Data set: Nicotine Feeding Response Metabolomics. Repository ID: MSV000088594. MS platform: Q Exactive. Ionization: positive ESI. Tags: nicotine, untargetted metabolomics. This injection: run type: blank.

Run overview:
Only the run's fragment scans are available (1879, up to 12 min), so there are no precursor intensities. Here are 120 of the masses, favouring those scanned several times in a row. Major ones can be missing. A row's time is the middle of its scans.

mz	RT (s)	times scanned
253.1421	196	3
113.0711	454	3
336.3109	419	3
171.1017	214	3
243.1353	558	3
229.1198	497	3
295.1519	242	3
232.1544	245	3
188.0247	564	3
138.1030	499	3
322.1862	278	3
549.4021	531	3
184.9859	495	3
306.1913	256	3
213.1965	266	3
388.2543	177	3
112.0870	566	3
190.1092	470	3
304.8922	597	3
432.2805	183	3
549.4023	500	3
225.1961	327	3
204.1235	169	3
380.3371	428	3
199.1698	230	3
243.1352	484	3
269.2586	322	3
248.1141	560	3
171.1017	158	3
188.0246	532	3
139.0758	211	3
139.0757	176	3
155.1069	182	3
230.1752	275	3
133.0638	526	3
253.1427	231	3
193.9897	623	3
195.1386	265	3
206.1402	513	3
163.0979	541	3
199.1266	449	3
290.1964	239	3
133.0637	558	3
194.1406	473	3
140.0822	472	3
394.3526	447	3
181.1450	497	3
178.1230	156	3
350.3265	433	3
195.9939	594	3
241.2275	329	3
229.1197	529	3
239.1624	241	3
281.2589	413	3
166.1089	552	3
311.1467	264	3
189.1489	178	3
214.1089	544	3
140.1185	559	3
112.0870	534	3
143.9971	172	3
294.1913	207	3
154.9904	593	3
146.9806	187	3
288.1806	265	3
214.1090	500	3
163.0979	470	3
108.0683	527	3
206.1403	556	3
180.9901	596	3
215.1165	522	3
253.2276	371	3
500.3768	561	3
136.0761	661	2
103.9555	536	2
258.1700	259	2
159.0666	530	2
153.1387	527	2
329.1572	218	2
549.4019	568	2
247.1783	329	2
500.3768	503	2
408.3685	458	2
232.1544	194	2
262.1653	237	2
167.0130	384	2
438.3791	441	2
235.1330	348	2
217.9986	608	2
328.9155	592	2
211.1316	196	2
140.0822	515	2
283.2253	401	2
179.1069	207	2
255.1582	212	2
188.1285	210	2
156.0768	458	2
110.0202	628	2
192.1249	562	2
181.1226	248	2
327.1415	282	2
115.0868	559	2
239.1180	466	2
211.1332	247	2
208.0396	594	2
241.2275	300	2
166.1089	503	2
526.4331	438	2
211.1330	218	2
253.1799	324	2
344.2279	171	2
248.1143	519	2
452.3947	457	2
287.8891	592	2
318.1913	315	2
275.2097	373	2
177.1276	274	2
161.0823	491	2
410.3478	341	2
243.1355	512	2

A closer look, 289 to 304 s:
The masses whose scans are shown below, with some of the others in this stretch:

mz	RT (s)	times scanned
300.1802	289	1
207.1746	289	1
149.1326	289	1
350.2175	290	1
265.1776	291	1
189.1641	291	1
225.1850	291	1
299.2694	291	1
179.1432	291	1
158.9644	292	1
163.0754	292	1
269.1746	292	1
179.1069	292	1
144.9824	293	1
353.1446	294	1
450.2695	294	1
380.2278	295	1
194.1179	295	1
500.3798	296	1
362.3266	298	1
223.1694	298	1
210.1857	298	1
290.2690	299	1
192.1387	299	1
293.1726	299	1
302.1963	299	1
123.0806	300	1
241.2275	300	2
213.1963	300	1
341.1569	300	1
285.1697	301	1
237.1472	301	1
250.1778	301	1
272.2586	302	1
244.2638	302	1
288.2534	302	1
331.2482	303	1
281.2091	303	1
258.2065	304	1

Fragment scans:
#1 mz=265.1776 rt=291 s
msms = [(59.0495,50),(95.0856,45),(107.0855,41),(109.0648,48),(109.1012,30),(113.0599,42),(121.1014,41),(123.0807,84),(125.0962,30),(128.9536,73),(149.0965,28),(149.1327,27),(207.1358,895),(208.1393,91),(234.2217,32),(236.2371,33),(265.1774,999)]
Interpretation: Best ion formula, uncertain: C14H26NaO3+.
Peak formulas, by exact mass:
265.1774 C14H26NaO3+ (precursor)
207.1358 C11H20NaO2+
121.1014 C9H13+
113.0599 C6H9O2+
109.0648 C7H9O+
107.0855 C8H11+
95.0856 C7H11+
59.0495 C3H7O+

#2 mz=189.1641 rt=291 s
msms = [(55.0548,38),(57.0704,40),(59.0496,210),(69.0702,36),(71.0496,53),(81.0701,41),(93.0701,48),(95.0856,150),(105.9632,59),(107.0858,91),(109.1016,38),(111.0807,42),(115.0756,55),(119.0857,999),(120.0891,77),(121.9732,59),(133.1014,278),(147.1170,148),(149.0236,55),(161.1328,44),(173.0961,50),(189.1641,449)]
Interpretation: Best ion formula, uncertain: C14H21+.
Peak formulas, by exact mass:
189.1641 C14H21+ (precursor)
161.1328 C12H17+
147.1170 C11H15+
133.1014 C10H13+
119.0857 C9H11+
107.0858 C8H11+
95.0856 C7H11+
93.0701 C7H9+
81.0701 C6H9+
57.0704 C4H9+

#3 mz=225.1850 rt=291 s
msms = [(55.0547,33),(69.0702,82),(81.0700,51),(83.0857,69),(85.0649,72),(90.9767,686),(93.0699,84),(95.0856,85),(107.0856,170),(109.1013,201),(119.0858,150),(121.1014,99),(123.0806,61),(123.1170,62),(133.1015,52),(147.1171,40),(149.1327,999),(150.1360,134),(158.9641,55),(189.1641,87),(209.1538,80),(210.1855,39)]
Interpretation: Ion C14H25O2+, likely [M+H]+ of C14H24O2; structure open.
Peak formulas, by exact mass:
209.1538 C13H21O2+
189.1641 C14H21+
149.1327 C11H17+
147.1171 C11H15+
123.1170 C9H15+
121.1014 C9H13+
119.0858 C9H11+
109.1013 C8H13+
107.0856 C8H11+
95.0856 C7H11+
93.0699 C7H9+
85.0649 C5H9O+
83.0857 C6H11+
81.0700 C6H9+
69.0702 C5H9+

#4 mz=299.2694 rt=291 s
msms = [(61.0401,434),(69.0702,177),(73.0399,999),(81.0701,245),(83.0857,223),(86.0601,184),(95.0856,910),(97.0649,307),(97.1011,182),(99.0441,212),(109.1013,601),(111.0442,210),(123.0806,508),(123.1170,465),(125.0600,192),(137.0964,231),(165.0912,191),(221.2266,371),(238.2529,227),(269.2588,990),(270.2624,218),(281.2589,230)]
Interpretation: Ion C17H35N2O2+, likely [M+H]+ of C17H34N2O2; structure open.
Peak formulas, by exact mass:
281.2589 C17H33N2O+
269.2588 C16H33N2O+
238.2529 C16H32N+
221.2266 C16H29+
137.0964 C9H13O+
125.0600 C7H9O2+
123.1170 C9H15+
111.0442 C6H7O2+
109.1013 C8H13+
99.0441 C5H7O2+
97.1011 C7H13+
97.0649 C6H9O+
95.0856 C7H11+
86.0601 C4H8NO+
83.0857 C6H11+
81.0701 C6H9+
73.0399 C2H5N2O+
69.0702 C5H9+

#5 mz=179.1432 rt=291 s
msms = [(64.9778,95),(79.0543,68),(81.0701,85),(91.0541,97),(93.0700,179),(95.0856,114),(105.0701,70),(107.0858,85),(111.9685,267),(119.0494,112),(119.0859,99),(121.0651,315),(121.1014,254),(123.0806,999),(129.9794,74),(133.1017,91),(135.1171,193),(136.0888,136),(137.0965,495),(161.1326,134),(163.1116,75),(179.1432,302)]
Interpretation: The ion is C12H19O+.
Peak formulas, by exact mass:
179.1432 C12H19O+ (precursor)
163.1116 C11H15O+
161.1326 C12H17+
137.0965 C9H13O+
136.0888 C9H12O+•
135.1171 C10H15+
133.1017 C10H13+
121.1014 C9H13+
121.0651 C8H9O+
119.0859 C9H11+
107.0858 C8H11+
105.0701 C8H9+
95.0856 C7H11+
93.0700 C7H9+
91.0541 C7H7+
81.0701 C6H9+
79.0543 C6H7+

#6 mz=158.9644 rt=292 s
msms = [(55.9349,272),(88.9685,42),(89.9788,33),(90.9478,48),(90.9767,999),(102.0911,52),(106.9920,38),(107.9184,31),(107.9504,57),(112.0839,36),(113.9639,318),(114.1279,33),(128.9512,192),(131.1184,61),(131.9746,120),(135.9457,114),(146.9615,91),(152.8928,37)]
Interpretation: Likely salt cluster ion.

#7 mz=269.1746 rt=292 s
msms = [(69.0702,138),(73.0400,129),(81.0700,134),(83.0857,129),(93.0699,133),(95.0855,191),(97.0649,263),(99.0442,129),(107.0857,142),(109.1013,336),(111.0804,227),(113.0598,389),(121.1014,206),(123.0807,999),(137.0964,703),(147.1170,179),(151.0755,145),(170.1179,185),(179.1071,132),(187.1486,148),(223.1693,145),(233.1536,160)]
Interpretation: The ion is C15H25O4+.
Peak formulas, by exact mass:
233.1536 C15H21O2+
223.1693 C14H23O2+
187.1486 C14H19+
179.1071 C11H15O2+
151.0755 C9H11O2+
147.1170 C11H15+
137.0964 C9H13O+
121.1014 C9H13+
113.0598 C6H9O2+
111.0804 C7H11O+
109.1013 C8H13+
107.0857 C8H11+
99.0442 C5H7O2+
97.0649 C6H9O+
95.0855 C7H11+
93.0699 C7H9+
83.0857 C6H11+
81.0700 C6H9+
69.0702 C5H9+

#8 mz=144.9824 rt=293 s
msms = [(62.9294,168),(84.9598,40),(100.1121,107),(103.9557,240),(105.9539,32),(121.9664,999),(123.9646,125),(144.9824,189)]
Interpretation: Likely inorganic or metal-containing ion.

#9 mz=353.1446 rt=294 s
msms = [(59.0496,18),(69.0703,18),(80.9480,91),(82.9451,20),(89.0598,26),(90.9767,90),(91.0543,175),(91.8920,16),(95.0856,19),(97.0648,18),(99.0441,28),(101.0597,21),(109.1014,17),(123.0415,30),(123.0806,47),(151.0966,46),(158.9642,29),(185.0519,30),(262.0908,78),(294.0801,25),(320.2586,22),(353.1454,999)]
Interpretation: Best ion formula, uncertain: C25H22P+. This scan alone may not settle the call.

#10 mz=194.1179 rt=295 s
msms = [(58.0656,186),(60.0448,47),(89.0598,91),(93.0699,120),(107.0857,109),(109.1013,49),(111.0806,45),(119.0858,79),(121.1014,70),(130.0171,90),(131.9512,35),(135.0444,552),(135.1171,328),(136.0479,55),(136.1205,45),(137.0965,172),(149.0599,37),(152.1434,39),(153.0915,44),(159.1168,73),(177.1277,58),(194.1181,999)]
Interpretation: Best ion formula, uncertain: C11H16NO2+.
Peak formulas, by exact mass:
194.1181 C11H16NO2+ (precursor)
153.0915 C9H13O2+
149.0599 C9H9O2+
137.0965 C9H13O+
135.1171 C10H15+
135.0444 C8H7O2+
121.1014 C9H13+
119.0858 C9H11+
111.0806 C7H11O+
109.1013 C8H13+
107.0857 C8H11+
93.0699 C7H9+
60.0448 C2H6NO+
58.0656 C3H8N+

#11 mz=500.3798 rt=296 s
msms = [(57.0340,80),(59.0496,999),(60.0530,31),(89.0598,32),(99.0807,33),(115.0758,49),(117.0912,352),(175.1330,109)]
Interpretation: Likely PPG (8), CC(O)COC(C)COC(C)COC(C)COC(C)COC(C)COC(C)COC(C)CO (C24H50O9, [M+NH4]+). Likely class: Organooxygen compounds.
Candidates for C24H50O9 [M+NH4]+, with the chance of each:
PPG (8), CC(O)COC(C)COC(C)COC(C)COC(C)COC(C)COC(C)COC(C)CO (0.72)
CC(O)COC(C)COC(C)COC(C)COCC(C)OCC(C)OCC(C)OCC(C)O (0.06)
none of these (0.22)
Peak formulas, by exact mass:
175.1330 C9H19O3+
117.0912 C6H13O2+
115.0758 C6H11O2+
59.0496 C3H7O+
57.0340 C3H5O+

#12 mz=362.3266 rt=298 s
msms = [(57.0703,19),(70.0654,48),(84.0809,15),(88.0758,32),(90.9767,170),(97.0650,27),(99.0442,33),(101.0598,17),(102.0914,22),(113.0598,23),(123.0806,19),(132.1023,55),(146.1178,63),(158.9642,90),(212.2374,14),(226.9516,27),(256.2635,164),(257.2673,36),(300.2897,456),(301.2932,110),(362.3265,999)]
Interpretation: Tentatively CCCCCCCCCCCCN(CCOCCO)CCOCCO or a related isomer (C20H43NO4, [M+H]+).
Peak formulas, by exact mass:
362.3265 C20H44NO4+ (precursor)
300.2897 C18H38NO2+
256.2635 C16H34NO+
146.1178 C7H16NO2+
132.1023 C6H14NO2+
113.0598 C6H9O2+
102.0914 C5H12NO+
99.0442 C5H7O2+
97.0650 C6H9O+
88.0758 C4H10NO+
70.0654 C4H8N+
57.0703 C4H9+

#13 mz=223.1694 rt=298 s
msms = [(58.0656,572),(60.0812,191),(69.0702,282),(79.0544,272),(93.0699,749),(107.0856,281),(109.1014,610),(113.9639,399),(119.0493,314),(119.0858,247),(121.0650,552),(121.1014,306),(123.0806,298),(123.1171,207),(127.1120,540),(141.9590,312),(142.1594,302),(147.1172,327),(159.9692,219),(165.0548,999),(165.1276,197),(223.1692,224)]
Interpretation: Ion C14H23O2+, likely [M+H]+ of C14H22O2; structure open.
Peak formulas, by exact mass:
223.1692 C14H23O2+ (precursor)
165.1276 C11H17O+
147.1172 C11H15+
127.1120 C8H15O+
123.1171 C9H15+
121.1014 C9H13+
121.0650 C8H9O+
119.0858 C9H11+
119.0493 C8H7O+
109.1014 C8H13+
107.0856 C8H11+
93.0699 C7H9+
79.0544 C6H7+
69.0702 C5H9+

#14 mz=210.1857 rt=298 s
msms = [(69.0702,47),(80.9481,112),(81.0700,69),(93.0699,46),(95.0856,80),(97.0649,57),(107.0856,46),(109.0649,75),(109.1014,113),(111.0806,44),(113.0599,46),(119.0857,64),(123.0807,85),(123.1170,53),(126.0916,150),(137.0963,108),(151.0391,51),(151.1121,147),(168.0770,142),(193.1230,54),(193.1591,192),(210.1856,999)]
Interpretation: The ion is C13H24NO+. This scan alone may not settle the call.
Peak formulas, by exact mass:
210.1856 C13H24NO+ (precursor)
193.1591 C13H21O+
151.1121 C10H15O+
137.0963 C9H13O+
126.0916 C7H12NO+
123.1170 C9H15+
111.0806 C7H11O+
109.1014 C8H13+
109.0649 C7H9O+
107.0856 C8H11+
97.0649 C6H9O+
95.0856 C7H11+
93.0699 C7H9+
81.0700 C6H9+
69.0702 C5H9+

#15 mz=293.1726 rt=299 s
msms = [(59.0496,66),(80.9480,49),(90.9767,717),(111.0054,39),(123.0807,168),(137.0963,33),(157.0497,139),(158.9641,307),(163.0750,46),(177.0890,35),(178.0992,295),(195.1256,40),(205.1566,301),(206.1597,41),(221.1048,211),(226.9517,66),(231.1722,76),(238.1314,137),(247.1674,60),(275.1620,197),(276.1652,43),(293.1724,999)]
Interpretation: Best ion formula, uncertain: C15H26NaO4+.

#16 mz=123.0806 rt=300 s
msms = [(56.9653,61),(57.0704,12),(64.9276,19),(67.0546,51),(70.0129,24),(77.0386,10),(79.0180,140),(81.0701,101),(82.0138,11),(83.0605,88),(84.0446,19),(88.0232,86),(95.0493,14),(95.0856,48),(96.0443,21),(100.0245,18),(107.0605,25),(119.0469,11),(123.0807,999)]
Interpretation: Ion C8H11O+, likely [M+H]+ of C8H10O; structure open.

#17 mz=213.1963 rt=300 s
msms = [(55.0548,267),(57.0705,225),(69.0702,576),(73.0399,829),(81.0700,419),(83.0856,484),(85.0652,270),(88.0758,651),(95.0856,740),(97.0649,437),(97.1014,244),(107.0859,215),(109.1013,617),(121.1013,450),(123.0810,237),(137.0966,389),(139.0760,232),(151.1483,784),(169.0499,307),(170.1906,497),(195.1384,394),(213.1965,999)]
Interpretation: Ion C12H25N2O+, likely [M+H]+ of C12H24N2O; structure open. This scan alone may not settle the call.
Candidates for C12H24N2O [M+H]+, with the chance of each:
C=CCCCCCCCCCNC(N)=O (in silico) (0.14)
none of these (0.86)
Peak formulas, by exact mass:
213.1965 C12H25N2O+ (precursor)
170.1906 C11H24N+
151.1483 C11H19+
121.1013 C9H13+
109.1013 C8H13+
107.0859 C8H11+
97.1014 C7H13+
97.0649 C6H9O+
95.0856 C7H11+
88.0758 C4H10NO+
85.0652 C5H9O+
83.0856 C6H11+
81.0700 C6H9+
73.0399 C2H5N2O+
69.0702 C5H9+
57.0705 C4H9+
55.0548 C4H7+

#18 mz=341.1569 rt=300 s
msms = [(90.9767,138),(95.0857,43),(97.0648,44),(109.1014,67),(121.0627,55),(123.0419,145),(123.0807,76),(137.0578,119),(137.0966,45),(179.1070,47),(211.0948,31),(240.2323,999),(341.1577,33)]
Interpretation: Best ion formula, uncertain: C15H26NaO7+. This ion alone may not settle the call. Much of the strong signal is not assigned to this ion.

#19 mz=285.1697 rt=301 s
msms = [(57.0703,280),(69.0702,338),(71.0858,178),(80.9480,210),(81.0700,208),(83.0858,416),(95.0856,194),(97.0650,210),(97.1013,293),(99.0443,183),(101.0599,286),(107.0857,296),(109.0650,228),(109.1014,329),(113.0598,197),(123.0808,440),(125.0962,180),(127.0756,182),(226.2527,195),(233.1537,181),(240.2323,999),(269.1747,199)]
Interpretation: Best ion formula, uncertain: C15H25O5+. This ion alone may not settle the call.
Peak formulas, by exact mass:
127.0756 C7H11O2+
125.0962 C8H13O+
113.0598 C6H9O2+
109.1014 C8H13+
109.0650 C7H9O+
107.0857 C8H11+
101.0599 C5H9O2+
99.0443 C5H7O2+
97.1013 C7H13+
97.0650 C6H9O+
95.0856 C7H11+
83.0858 C6H11+
81.0700 C6H9+
71.0858 C5H11+
69.0702 C5H9+
57.0703 C4H9+

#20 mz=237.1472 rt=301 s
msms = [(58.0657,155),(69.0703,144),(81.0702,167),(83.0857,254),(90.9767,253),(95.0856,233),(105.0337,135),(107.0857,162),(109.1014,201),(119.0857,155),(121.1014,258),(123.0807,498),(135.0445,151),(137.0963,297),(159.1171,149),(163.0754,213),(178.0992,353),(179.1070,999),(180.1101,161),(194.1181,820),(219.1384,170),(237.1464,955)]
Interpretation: Small ions: 159.1171 C12H15+, 137.0963 C9H13O+, 121.1014 C9H13+, 119.0857 C9H11+, 109.1014 C8H13+, 107.0857 C8H11+, 95.0856 C7H11+, 83.0857 C6H11+, 81.0702 C6H9+, 69.0703 C5H9+, 58.0657 C3H8N+.

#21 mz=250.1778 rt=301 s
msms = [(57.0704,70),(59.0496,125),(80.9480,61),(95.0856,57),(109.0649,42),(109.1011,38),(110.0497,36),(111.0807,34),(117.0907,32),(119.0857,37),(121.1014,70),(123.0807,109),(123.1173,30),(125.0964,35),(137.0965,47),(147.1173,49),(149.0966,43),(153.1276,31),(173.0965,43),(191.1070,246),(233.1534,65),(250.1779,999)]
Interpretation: The ion is C13H25NNaO2+. Likely class: Fatty Acyls. This ion alone may not settle the call.
Peak formulas, by exact mass:
250.1779 C13H25NNaO2+ (precursor)
153.1276 C10H17O+
149.0966 C10H13O+
147.1173 C11H15+
137.0965 C9H13O+
125.0964 C8H13O+
123.1173 C9H15+
121.1014 C9H13+
119.0857 C9H11+
117.0907 C6H13O2+
111.0807 C7H11O+
109.1011 C8H13+
109.0649 C7H9O+
95.0856 C7H11+
59.0496 C3H7O+
57.0704 C4H9+

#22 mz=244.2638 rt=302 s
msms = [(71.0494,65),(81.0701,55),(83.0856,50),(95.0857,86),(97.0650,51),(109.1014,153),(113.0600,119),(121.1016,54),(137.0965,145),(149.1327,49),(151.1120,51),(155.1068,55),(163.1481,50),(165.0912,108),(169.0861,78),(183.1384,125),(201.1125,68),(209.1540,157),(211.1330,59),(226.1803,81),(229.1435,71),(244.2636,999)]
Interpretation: Unknown.

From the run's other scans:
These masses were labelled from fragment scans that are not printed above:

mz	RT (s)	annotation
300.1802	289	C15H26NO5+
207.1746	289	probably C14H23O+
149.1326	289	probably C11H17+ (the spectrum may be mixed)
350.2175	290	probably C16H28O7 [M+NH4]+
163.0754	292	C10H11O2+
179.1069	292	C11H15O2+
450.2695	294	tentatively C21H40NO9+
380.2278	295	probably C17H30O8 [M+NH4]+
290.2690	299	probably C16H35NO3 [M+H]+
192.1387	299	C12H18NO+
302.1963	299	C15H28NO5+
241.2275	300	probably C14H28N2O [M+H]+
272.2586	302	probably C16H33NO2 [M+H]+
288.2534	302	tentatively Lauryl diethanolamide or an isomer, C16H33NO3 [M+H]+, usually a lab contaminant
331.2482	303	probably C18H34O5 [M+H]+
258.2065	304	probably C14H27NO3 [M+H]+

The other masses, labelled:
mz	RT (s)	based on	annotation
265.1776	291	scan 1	tentatively C14H26NaO3+
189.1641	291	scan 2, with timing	probably [M+H-2H2O]+ of the molecule that gives 225.1850 (C14H24O2)
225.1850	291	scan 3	probably C14H24O2 [M+H]+
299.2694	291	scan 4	probably C17H34N2O2 [M+H]+
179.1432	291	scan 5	C12H19O+
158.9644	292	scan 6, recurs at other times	probably a salt cluster ion (perhaps background, or a peak's tail)
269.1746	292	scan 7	C15H25O4+
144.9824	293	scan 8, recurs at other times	probably an inorganic or metal-containing ion (perhaps background, or a peak's tail)
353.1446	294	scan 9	tentatively C25H22P+
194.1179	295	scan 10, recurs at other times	tentatively C11H16NO2+ (perhaps background, or a peak's tail)
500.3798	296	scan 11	likely PPG (8), C24H50O9 [M+NH4]+, usually a lab contaminant
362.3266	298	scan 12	tentatively CCCCCCCCCCCCN(CCOCCO)CCOCCO or an isomer, C20H43NO4 [M+H]+, usually a lab contaminant
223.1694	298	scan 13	probably C14H22O2 [M+H]+
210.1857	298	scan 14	probably C13H24NO+
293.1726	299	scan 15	tentatively C15H26NaO4+
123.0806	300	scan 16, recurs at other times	probably C8H10O [M+H]+ (perhaps background, or a peak's tail)
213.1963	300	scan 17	probably C12H24N2O [M+H]+
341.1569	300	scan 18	tentatively C15H26NaO7+ (the spectrum may be mixed)
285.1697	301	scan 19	tentatively C15H25O5+
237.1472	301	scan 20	unassigned
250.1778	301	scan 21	probably C13H25NNaO2+
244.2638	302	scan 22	unassigned
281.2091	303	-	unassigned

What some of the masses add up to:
- At 291 s, 2 masses probably come from one molecule, C14H24O2: 225.1850 [M+H]+ and 189.1641 [M+H-2H2O]+.